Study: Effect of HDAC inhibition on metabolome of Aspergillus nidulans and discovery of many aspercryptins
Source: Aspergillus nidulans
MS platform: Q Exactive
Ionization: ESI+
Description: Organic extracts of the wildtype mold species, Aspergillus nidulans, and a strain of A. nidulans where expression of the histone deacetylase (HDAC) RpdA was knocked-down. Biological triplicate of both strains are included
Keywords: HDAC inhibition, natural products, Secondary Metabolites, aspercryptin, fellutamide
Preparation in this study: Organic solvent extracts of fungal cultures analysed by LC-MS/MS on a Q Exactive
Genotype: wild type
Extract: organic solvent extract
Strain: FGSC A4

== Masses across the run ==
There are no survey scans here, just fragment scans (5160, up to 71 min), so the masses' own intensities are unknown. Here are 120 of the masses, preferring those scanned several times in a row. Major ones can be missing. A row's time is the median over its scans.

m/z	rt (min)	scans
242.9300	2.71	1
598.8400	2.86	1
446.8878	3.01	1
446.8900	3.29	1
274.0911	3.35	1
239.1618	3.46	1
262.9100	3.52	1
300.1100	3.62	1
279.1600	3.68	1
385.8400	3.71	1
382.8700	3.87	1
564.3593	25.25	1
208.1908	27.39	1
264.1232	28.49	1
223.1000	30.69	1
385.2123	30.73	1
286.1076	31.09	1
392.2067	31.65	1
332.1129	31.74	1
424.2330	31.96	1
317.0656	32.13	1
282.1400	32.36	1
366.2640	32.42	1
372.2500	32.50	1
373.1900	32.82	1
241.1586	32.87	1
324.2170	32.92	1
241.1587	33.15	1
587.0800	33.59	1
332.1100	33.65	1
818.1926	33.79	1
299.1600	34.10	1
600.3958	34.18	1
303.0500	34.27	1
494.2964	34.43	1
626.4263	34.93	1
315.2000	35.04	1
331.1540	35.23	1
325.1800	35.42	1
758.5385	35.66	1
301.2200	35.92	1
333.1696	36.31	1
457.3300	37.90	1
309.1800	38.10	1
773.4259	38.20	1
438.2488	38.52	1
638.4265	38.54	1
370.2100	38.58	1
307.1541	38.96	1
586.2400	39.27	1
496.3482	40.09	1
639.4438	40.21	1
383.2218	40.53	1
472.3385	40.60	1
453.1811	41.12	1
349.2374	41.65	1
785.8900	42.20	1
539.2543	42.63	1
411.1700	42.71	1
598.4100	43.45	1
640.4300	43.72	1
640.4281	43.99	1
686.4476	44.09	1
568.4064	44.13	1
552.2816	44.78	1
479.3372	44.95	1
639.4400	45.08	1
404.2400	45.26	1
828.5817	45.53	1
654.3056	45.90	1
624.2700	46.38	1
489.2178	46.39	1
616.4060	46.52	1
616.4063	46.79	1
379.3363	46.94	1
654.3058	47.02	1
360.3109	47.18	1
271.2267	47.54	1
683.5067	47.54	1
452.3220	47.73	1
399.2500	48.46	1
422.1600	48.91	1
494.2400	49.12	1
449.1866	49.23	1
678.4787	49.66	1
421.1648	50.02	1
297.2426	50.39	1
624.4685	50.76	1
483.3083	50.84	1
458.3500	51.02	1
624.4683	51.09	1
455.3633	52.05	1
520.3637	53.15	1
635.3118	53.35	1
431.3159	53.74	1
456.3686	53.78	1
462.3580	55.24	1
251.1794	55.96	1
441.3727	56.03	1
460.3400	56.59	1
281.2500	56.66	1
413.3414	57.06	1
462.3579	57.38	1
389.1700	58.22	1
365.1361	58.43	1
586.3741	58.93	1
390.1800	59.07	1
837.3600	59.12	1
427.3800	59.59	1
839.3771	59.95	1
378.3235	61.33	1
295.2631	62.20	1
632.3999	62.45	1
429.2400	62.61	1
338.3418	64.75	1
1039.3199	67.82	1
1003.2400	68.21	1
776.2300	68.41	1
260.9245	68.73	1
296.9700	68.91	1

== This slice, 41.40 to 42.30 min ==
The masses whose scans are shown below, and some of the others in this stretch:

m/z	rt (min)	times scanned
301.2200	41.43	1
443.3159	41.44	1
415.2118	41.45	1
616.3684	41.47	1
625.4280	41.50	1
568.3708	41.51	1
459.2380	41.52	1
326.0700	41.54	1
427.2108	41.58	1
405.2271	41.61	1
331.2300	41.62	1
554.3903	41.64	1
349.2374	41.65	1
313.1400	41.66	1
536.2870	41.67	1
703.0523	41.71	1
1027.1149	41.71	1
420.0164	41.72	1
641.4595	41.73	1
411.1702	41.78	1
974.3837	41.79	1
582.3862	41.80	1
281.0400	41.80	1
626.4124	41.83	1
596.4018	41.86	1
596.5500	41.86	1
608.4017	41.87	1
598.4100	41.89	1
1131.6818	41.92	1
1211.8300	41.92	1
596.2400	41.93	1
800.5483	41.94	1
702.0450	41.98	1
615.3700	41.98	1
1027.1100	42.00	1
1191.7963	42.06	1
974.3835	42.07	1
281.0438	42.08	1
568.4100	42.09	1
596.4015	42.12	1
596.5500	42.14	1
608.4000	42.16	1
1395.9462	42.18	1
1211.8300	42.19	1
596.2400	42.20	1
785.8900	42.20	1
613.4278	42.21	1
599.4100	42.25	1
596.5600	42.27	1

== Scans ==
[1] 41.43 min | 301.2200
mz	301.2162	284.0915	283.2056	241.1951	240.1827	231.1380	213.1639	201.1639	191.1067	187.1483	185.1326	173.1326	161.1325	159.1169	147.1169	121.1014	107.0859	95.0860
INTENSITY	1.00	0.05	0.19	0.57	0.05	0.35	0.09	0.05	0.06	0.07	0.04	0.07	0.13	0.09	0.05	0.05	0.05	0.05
By mass alone: 95.0860 C7H11+.

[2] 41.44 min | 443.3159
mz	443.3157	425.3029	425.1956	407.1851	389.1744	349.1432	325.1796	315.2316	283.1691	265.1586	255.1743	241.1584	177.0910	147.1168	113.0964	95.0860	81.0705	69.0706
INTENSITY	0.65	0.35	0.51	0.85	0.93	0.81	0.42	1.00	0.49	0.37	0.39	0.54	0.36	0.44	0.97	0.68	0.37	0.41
The ion is C28H43O4+.
Annotated peaks: 443.3157 precursor; 315.2316 C21H31O2+; 283.1691 C19H23O2+; 255.1743 C18H23O+; 241.1584 C17H21O+; 177.0910 C11H13O2+; 147.1168 C11H15+; 113.0964 C7H13O+; 95.0860 C7H11+; 81.0705 C6H9+; 69.0706 C5H9+

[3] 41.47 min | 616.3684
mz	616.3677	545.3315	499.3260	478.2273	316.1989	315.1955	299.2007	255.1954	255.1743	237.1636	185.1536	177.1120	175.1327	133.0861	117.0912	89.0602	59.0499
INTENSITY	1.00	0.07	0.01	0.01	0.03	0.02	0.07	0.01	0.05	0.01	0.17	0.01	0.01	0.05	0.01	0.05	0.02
By mass alone: 133.0861 C6H13O3+, 117.0912 C6H13O2+, 89.0602 C4H9O2+, 59.0499 C3H7O+.

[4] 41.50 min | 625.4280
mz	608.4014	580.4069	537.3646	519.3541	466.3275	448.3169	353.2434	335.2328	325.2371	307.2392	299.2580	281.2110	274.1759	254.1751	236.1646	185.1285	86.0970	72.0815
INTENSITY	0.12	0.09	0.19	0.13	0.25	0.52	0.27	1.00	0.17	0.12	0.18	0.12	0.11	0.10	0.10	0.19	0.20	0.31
Losses from the precursor: NH3 to 608.4014. By mass alone: 86.0970 C5H12N+, 72.0815 C4H10N+.

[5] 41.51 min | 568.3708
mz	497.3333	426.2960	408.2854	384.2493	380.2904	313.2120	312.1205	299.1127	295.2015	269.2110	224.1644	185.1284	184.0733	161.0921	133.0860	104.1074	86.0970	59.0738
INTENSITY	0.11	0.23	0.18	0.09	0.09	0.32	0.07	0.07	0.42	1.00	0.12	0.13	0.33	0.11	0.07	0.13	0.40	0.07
By mass alone: 161.0921 C6H13N2O3+, 104.1074 C5H14NO+, 86.0970 C5H12N+. Ranked ion formulas (unconfirmed): C28H50N5O7+, score 0.14.

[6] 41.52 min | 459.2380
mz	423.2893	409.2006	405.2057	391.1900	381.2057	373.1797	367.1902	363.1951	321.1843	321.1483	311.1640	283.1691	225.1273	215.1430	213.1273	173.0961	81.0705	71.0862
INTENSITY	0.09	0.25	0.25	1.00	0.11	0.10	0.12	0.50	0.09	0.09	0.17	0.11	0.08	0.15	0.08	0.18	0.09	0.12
Level 3: C26H34O7 | [M+H]+ | Preaustinoid A2 or isomer | C=C1C2(C)CC3C4(C)C=CC(=O)OC(C)(C)C4CCC3(C)C1(C(=O)OC)C(=O)C(C)(O)C2=O. Class: Organic acids and derivatives > Carboxylic acids and derivatives.
Annotated peaks: 409.2006 C25H29O5+; 405.2057 C26H29O4+ (loss of 3 H2O); 391.1900 C25H27O4+; 381.2057 C24H29O4+ (loss of C2H6O3); 373.1797 C25H25O3+; 367.1902 C23H27O4+ (loss of C3H8O3); 363.1951 C24H27O3+; 311.1640 C20H23O3+; 283.1691 C19H23O2+; 215.1430 C15H19O+; 213.1273 C15H17O+; 173.0961 C12H13O+

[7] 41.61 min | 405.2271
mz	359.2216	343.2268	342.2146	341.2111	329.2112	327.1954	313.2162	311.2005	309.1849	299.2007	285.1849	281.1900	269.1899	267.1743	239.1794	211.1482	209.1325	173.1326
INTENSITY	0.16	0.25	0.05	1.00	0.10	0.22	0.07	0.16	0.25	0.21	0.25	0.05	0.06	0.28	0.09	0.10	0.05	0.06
The ion is C23H33O6+.
Annotated peaks: 359.2216 C22H31O4+ (loss of CH2O2); 343.2268 C22H31O3+ (loss of CH2O3); 341.2111 C22H29O3+ (loss of CH2O2 + H2O); 329.2112 C21H29O3+ (loss of C2H4O3); 327.1954 C21H27O3+ (loss of C2H6O3); 313.2162 C21H29O2+ (loss of C2H4O4); 311.2005 C21H27O2+ (loss of C2H6O4); 309.1849 C21H25O2+; 299.2007 C20H27O2+; 285.1849 C19H25O2+; 281.1900 C20H25O+; 269.1899 C19H25O+; 267.1743 C19H23O+; 239.1794 C18H23+; 211.1482 C16H19+; 209.1325 C16H17+; 173.1326 C13H17+

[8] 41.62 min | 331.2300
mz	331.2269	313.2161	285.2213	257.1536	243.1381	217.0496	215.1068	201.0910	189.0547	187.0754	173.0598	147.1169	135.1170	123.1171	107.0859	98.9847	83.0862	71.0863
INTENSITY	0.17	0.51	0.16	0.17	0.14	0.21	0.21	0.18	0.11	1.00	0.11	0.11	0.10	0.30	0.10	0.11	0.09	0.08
By mass alone: 123.1171 C9H15+, 107.0859 C8H11+, 83.0862 C6H11+, 71.0863 C5H11+.

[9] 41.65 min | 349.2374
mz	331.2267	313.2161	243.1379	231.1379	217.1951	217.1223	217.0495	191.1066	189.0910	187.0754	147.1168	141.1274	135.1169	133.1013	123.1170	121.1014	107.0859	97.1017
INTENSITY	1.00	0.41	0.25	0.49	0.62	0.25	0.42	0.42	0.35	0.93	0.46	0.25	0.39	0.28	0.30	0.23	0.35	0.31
The ion is C21H33O4+. Class: Prenol lipids.
Annotated peaks: 331.2267 C21H31O3+ (loss of H2O); 313.2161 C21H29O2+ (loss of 2 H2O); 231.1379 C15H19O2+; 217.1951 C16H25+; 217.1223 C14H17O2+; 191.1066 C12H15O2+; 189.0910 C12H13O2+; 187.0754 C12H11O2+; 147.1168 C11H15+; 141.1274 C9H17O+; 135.1169 C10H15+; 133.1013 C10H13+; 123.1170 C9H15+; 121.1014 C9H13+; 107.0859 C8H11+; 97.1017 C7H13+

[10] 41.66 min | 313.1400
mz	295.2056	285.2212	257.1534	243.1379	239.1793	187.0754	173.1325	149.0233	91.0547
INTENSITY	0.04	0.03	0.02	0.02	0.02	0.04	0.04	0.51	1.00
By mass alone: 91.0547 C7H7+. Ranked ion formulas (unconfirmed): C14H21N2O6+, score 0.37.

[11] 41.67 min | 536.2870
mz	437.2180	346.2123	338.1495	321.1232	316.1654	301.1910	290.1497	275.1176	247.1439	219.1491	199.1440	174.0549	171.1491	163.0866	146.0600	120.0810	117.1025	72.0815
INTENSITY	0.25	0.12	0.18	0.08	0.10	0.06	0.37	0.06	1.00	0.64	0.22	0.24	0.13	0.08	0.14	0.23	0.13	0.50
C29H38N5O5+; most likely C29H37N5O5 as [M+H]+. No structure assigned.
Annotated peaks: 437.2180 C24H29N4O4+ (loss of C5H9NO); 346.2123 C19H28N3O3+; 338.1495 C19H20N3O3+; 316.1654 C17H22N3O3+; 290.1497 C15H20N3O3+; 247.1439 C14H19N2O2+; 219.1491 C13H19N2O+; 199.1440 C10H19N2O2+; 174.0549 C10H8NO2+; 171.1491 C9H19N2O+; 163.0866 C9H11N2O+; 146.0600 C9H8NO+; 120.0810 C8H10N+; 117.1025 C5H13N2O+; 72.0815 C4H10N+

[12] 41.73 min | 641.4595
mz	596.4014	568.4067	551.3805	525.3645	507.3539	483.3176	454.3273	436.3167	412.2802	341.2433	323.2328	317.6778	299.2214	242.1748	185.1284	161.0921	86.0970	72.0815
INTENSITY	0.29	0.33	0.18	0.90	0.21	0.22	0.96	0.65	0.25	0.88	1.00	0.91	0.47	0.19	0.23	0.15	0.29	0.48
C32H61N6O7+; most likely C32H57N5O7 as [M+NH4]+. No structure assigned. Class: Peptidomimetics.
Annotated peaks: 596.4014 C30H54N5O7+ (loss of C2H7N); 568.4067 C29H54N5O6+ (loss of C3H7NO); 551.3805 C29H51N4O6+ (loss of C3H10N2O); 525.3645 C27H49N4O6+; 483.3176 C24H43N4O6+; 185.1284 C9H17N2O2+; 161.0921 C6H13N2O3+; 86.0970 C5H12N+; 72.0815 C4H10N+

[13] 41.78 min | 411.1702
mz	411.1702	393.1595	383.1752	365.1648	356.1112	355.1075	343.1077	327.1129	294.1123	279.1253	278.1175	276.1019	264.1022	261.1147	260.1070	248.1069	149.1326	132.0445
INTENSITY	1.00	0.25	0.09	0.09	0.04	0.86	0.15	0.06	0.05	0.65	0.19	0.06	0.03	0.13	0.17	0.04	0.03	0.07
C26H23N2O3+; most likely C26H22N2O3 as [M+H]+. No structure assigned.
Annotated peaks: 411.1702 precursor; 393.1595 C26H21N2O2+ (loss of H2O); 383.1752 C25H23N2O2+ (loss of CO); 365.1648 C25H21N2O+ (loss of CH2O2); 355.1075 C22H15N2O3+ (loss of C4H8); 343.1077 C21H15N2O3+ (loss of C5H8); 327.1129 C21H15N2O2+ (loss of C5H8O); 294.1123 C18H16NO3+; 279.1253 C18H17NO2+•; 278.1175 C18H16NO2+; 276.1019 C18H14NO2+; 261.1147 C18H15NO+•; 260.1070 C18H14NO+; 248.1069 C17H14NO+; 132.0445 C8H6NO+

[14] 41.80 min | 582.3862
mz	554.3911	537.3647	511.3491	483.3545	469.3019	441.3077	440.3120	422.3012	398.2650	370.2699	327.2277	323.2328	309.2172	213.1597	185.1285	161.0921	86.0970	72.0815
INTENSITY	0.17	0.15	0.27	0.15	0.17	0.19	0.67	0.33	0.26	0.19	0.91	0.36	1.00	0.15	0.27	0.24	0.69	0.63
C29H52N5O7+; most likely C29H51N5O7 as [M+H]+. No structure assigned. Class: Peptidomimetics.
Annotated peaks: 554.3911 C28H52N5O6+ (loss of CO); 537.3647 C28H49N4O6+ (loss of CH3NO); 511.3491 C26H47N4O6+ (loss of C3H5NO); 483.3545 C25H47N4O5+ (loss of C4H5NO2); 469.3019 C23H41N4O6+; 441.3077 C22H41N4O5+; 440.3120 C23H42N3O5+; 422.3012 C23H40N3O4+; 398.2650 C20H36N3O5+; 370.2699 C19H36N3O4+; 213.1597 C11H21N2O2+; 185.1285 C9H17N2O2+; 161.0921 C6H13N2O3+; 86.0970 C5H12N+; 72.0815 C4H10N+

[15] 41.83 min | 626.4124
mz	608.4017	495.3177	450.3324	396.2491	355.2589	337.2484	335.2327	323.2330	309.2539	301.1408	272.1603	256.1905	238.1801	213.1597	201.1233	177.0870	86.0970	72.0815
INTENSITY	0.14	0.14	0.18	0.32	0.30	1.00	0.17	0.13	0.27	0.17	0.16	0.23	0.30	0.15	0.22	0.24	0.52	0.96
C31H56N5O8+; most likely C31H55N5O8 as [M+H]+. No structure assigned. Class: Peptidomimetics.
Annotated peaks: 608.4017 C31H54N5O7+ (loss of H2O); 495.3177 C25H43N4O6+; 450.3324 C25H44N3O4+; 396.2491 C20H34N3O5+; 323.2330 C18H31N2O3+; 309.2539 C18H33N2O2+; 301.1408 C13H21N2O6+; 272.1603 C12H22N3O4+; 238.1801 C14H24NO2+; 213.1597 C11H21N2O2+; 201.1233 C9H17N2O3+; 177.0870 C6H13N2O4+; 86.0970 C5H12N+; 72.0815 C4H10N+

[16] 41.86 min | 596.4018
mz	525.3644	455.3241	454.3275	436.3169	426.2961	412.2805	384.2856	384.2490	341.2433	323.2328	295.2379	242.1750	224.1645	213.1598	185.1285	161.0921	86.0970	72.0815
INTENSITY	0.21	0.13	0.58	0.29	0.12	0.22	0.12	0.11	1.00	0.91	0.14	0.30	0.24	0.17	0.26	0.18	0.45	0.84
C30H54N5O7+; most likely C30H53N5O7 as [M+H]+. No structure assigned. Class: Peptidomimetics.
Annotated peaks: 525.3644 C27H49N4O6+ (loss of C3H5NO); 455.3241 C23H43N4O5+; 454.3275 C24H44N3O5+; 436.3169 C24H42N3O4+; 426.2961 C22H40N3O5+; 412.2805 C21H38N3O5+; 384.2856 C20H38N3O4+; 384.2490 C19H34N3O5+; 242.1750 C13H24NO3+; 224.1645 C13H22NO2+; 213.1598 C11H21N2O2+; 185.1285 C9H17N2O2+; 161.0921 C6H13N2O3+; 86.0970 C5H12N+; 72.0815 C4H10N+

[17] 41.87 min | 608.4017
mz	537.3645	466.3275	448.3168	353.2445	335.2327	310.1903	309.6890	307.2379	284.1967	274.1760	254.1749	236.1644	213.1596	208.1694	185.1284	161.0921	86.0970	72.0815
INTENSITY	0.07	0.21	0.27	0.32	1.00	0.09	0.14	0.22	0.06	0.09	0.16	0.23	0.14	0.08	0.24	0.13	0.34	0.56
C31H54N5O7+; most likely C31H53N5O7 as [M+H]+. No structure assigned. Class: Peptidomimetics.
Annotated peaks: 537.3645 C28H49N4O6+ (loss of C3H5NO); 466.3275 C25H44N3O5+; 448.3168 C25H42N3O4+; 353.2445 C19H33N2O4+; 284.1967 C14H26N3O3+; 274.1760 C12H24N3O4+; 236.1644 C14H22NO2+; 213.1596 C11H21N2O2+; 208.1694 C13H22NO+; 185.1284 C9H17N2O2+; 161.0921 C6H13N2O3+; 86.0970 C5H12N+; 72.0815 C4H10N+

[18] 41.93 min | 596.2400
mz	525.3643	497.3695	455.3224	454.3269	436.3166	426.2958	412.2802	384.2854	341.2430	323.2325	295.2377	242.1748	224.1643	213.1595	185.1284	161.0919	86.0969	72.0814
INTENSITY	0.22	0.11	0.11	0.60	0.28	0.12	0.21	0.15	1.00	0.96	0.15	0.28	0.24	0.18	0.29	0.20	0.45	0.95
By mass alone: 161.0919 C6H13N2O3+, 86.0969 C5H12N+, 72.0814 C4H10N+.

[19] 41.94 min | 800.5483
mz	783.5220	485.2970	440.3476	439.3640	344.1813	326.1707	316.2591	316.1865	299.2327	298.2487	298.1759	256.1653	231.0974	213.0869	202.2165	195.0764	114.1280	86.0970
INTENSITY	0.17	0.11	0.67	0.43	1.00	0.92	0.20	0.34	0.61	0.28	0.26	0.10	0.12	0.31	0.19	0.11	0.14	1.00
Losses from the precursor: NH3 to 783.5220. By mass alone: 114.1280 C7H16N+, 86.0970 C5H12N+.

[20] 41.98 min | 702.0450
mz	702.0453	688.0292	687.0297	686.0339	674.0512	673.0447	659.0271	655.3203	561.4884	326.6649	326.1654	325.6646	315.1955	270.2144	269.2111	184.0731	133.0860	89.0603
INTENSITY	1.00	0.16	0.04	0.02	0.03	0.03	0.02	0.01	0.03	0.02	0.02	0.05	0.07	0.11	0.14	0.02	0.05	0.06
Losses from the precursor: CO to 674.0512. By mass alone: 89.0603 C4H9O2+.

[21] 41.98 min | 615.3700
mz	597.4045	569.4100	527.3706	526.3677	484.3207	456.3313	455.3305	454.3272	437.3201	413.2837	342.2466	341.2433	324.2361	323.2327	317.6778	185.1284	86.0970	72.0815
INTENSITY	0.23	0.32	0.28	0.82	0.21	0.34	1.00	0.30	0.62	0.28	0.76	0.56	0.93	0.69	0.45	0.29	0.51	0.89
By mass alone: 86.0970 C5H12N+, 72.0815 C4H10N+.

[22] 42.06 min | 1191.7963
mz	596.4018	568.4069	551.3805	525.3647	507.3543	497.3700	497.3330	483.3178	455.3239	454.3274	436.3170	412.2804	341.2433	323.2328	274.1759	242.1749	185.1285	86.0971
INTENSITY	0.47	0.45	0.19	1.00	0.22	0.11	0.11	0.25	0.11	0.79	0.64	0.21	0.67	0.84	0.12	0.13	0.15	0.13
The ion is C60H107N10O14+. Class: Peptidomimetics.
Possible structures for C30H53N5O7 [2M+H]+ (probability): CCCCCCCCC1CC(=O)NCC(=O)NC(C(C)C)C(=O)NC(CC(C)C)C(=O)NC(C)C(=O)NC(C)C(=O)O1 (in silico), p=0.12; emericellamide D, CCCCCCC(C)C1CC(=O)NCC(=O)NC(C(C)C)C(=O)NC(CC(C)C)C(=O)NC(C)C(=O)NC(C)C(=O)O1, p=0.11; emericellamide C, CCCCCCCC1OC(=O)C(C)NC(=O)C(C)NC(=O)C(CC(C)C)NC(=O)C(C(C)C)NC(=O)CNC(=O)C1C, p=0.04; something else, p=0.73
Annotated peaks: 242.1749 C13H24NO3+; 185.1285 C9H17N2O2+; 86.0971 C5H12N+

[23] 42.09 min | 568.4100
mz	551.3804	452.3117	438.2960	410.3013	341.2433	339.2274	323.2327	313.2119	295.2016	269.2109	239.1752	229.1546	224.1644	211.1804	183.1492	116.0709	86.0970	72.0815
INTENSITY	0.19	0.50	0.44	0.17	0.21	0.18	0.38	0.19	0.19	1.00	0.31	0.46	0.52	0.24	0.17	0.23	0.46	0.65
By mass alone: 116.0709 C5H10NO2+, 86.0970 C5H12N+, 72.0815 C4H10N+.

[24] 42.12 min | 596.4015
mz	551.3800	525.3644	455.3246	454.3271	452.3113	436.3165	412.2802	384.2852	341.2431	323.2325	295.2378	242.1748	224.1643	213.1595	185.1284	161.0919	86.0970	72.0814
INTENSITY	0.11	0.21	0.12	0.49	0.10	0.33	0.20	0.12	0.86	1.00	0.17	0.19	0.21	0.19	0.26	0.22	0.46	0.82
C30H54N5O7+; most likely C30H53N5O7 as [M+H]+. No structure assigned. Class: Peptidomimetics.
Annotated peaks: 551.3800 C29H51N4O6+ (loss of CH3NO); 525.3644 C27H49N4O6+ (loss of C3H5NO); 455.3246 C23H43N4O5+; 454.3271 C24H44N3O5+; 452.3113 C24H42N3O5+; 436.3165 C24H42N3O4+; 412.2802 C21H38N3O5+; 384.2852 C20H38N3O4+; 224.1643 C13H22NO2+; 213.1595 C11H21N2O2+; 185.1284 C9H17N2O2+; 161.0919 C6H13N2O3+; 86.0970 C5H12N+; 72.0814 C4H10N+

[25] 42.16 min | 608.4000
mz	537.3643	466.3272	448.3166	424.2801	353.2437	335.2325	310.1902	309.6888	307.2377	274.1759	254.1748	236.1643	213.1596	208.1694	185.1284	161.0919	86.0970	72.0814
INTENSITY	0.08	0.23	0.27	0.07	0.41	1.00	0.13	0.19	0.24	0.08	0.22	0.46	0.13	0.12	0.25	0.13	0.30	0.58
C31H54N5O7+; most likely C31H53N5O7 as [M+H]+. No structure assigned. Class: Peptidomimetics.
Annotated peaks: 537.3643 C28H49N4O6+ (loss of C3H5NO); 466.3272 C25H44N3O5+; 448.3166 C25H42N3O4+; 424.2801 C22H38N3O5+; 353.2437 C19H33N2O4+; 310.1902 C16H26N2O4+•; 274.1759 C12H24N3O4+; 213.1596 C11H21N2O2+; 208.1694 C13H22NO+; 185.1284 C9H17N2O2+; 161.0919 C6H13N2O3+; 86.0970 C5H12N+; 72.0814 C4H10N+

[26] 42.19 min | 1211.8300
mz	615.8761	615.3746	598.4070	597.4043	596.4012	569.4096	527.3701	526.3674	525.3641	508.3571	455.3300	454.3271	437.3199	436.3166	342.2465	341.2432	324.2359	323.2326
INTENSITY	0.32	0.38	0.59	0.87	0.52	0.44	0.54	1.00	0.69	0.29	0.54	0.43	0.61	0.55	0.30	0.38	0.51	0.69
No annotation.

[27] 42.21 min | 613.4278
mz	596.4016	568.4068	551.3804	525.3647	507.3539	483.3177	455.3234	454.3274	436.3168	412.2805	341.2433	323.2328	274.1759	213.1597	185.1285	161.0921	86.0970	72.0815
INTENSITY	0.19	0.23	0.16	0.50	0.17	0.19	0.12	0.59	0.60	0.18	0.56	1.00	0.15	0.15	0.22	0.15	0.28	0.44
C30H57N6O7+; most likely C30H53N5O7 as [M+NH4]+. No structure assigned. Class: Peptidomimetics.
Possible structures for C30H53N5O7 [M+NH4]+ (probability): emericellamide D, CCCCCCC(C)C1CC(=O)NCC(=O)NC(C(C)C)C(=O)NC(CC(C)C)C(=O)NC(C)C(=O)NC(C)C(=O)O1, p=0.14; CCCCCCCCC1CC(=O)NCC(=O)NC(C(C)C)C(=O)NC(CC(C)C)C(=O)NC(C)C(=O)NC(C)C(=O)O1 (in silico), p=0.10; emericellamide C, CCCCCCCC1OC(=O)C(C)NC(=O)C(C)NC(=O)C(CC(C)C)NC(=O)C(C(C)C)NC(=O)CNC(=O)C1C, p=0.05; something else, p=0.71
Annotated peaks: 596.4016 C30H54N5O7+ (loss of NH3); 568.4068 C29H54N5O6+ (loss of CH3NO); 551.3804 C29H51N4O6+ (loss of CH6N2O); 525.3647 C27H49N4O6+ (loss of C3H8N2O); 507.3539 C27H47N4O5+; 483.3177 C24H43N4O6+; 455.3234 C23H43N4O5+; 213.1597 C11H21N2O2+; 185.1285 C9H17N2O2+; 161.0921 C6H13N2O3+; 86.0970 C5H12N+; 72.0815 C4H10N+

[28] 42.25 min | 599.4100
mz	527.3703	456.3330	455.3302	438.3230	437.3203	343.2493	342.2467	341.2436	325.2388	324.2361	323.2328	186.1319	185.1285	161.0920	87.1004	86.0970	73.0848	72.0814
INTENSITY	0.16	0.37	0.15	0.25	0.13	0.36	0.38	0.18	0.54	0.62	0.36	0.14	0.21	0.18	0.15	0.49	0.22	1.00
By mass alone: 161.0920 C6H13N2O3+, 86.0970 C5H12N+, 72.0814 C4H10N+.

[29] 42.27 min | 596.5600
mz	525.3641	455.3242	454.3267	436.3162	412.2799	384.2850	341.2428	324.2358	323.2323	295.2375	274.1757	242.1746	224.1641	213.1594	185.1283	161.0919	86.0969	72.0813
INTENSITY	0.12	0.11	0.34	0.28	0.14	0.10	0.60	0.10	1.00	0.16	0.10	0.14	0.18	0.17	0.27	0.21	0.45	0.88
By mass alone: 161.0919 C6H13N2O3+, 86.0969 C5H12N+, 72.0813 C4H10N+.

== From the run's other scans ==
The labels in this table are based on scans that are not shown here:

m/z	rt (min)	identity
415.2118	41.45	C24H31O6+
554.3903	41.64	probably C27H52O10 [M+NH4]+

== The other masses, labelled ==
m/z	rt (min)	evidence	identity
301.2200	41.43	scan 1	no label
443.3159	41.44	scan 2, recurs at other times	C28H43O4+ (perhaps background, or a peak's tail)
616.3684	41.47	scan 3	no label
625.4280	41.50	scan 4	no label
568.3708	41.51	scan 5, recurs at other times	no label (perhaps background, or a peak's tail)
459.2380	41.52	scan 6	tentatively Preaustinoid A2 or an isomer, C26H34O7 [M+H]+
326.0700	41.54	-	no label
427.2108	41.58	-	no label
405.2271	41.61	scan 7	C23H33O6+
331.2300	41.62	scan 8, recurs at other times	no label (perhaps background, or a peak's tail)
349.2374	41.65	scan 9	C21H33O4+
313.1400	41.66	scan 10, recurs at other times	no label (perhaps background, or a peak's tail)
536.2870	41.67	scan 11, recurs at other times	probably C29H37N5O5 [M+H]+ (perhaps background, or a peak's tail)
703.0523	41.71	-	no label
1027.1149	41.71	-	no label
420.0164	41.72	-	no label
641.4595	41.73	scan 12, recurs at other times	probably C32H57N5O7 [M+NH4]+ (perhaps background, or a peak's tail)
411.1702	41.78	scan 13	probably C26H22N2O3 [M+H]+
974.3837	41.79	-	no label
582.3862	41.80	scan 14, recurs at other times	probably C29H51N5O7 [M+H]+ (perhaps background, or a peak's tail)
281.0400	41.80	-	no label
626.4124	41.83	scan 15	probably C31H55N5O8 [M+H]+
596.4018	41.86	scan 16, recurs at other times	probably C30H53N5O7 [M+H]+ (perhaps background, or a peak's tail)
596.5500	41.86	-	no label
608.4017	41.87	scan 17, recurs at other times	probably C31H53N5O7 [M+H]+ (perhaps background, or a peak's tail)
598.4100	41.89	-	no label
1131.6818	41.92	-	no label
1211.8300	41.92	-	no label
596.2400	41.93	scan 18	no label
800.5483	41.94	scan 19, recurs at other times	no label (perhaps background, or a peak's tail)
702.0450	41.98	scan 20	no label
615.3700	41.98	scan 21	no label
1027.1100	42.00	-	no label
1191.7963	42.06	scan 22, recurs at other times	C60H107N10O14+ (perhaps background, or a peak's tail)
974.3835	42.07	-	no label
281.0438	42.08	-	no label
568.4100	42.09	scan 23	no label
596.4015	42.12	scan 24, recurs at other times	probably C30H53N5O7 [M+H]+ (perhaps background, or a peak's tail)
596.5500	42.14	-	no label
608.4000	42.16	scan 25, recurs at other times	probably C31H53N5O7 [M+H]+ (perhaps background, or a peak's tail)
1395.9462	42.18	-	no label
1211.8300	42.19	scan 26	no label
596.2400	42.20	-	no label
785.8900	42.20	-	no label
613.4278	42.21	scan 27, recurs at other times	probably C30H53N5O7 [M+NH4]+ (perhaps background, or a peak's tail)
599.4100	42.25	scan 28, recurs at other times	no label (perhaps background, or a peak's tail)
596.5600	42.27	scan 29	no label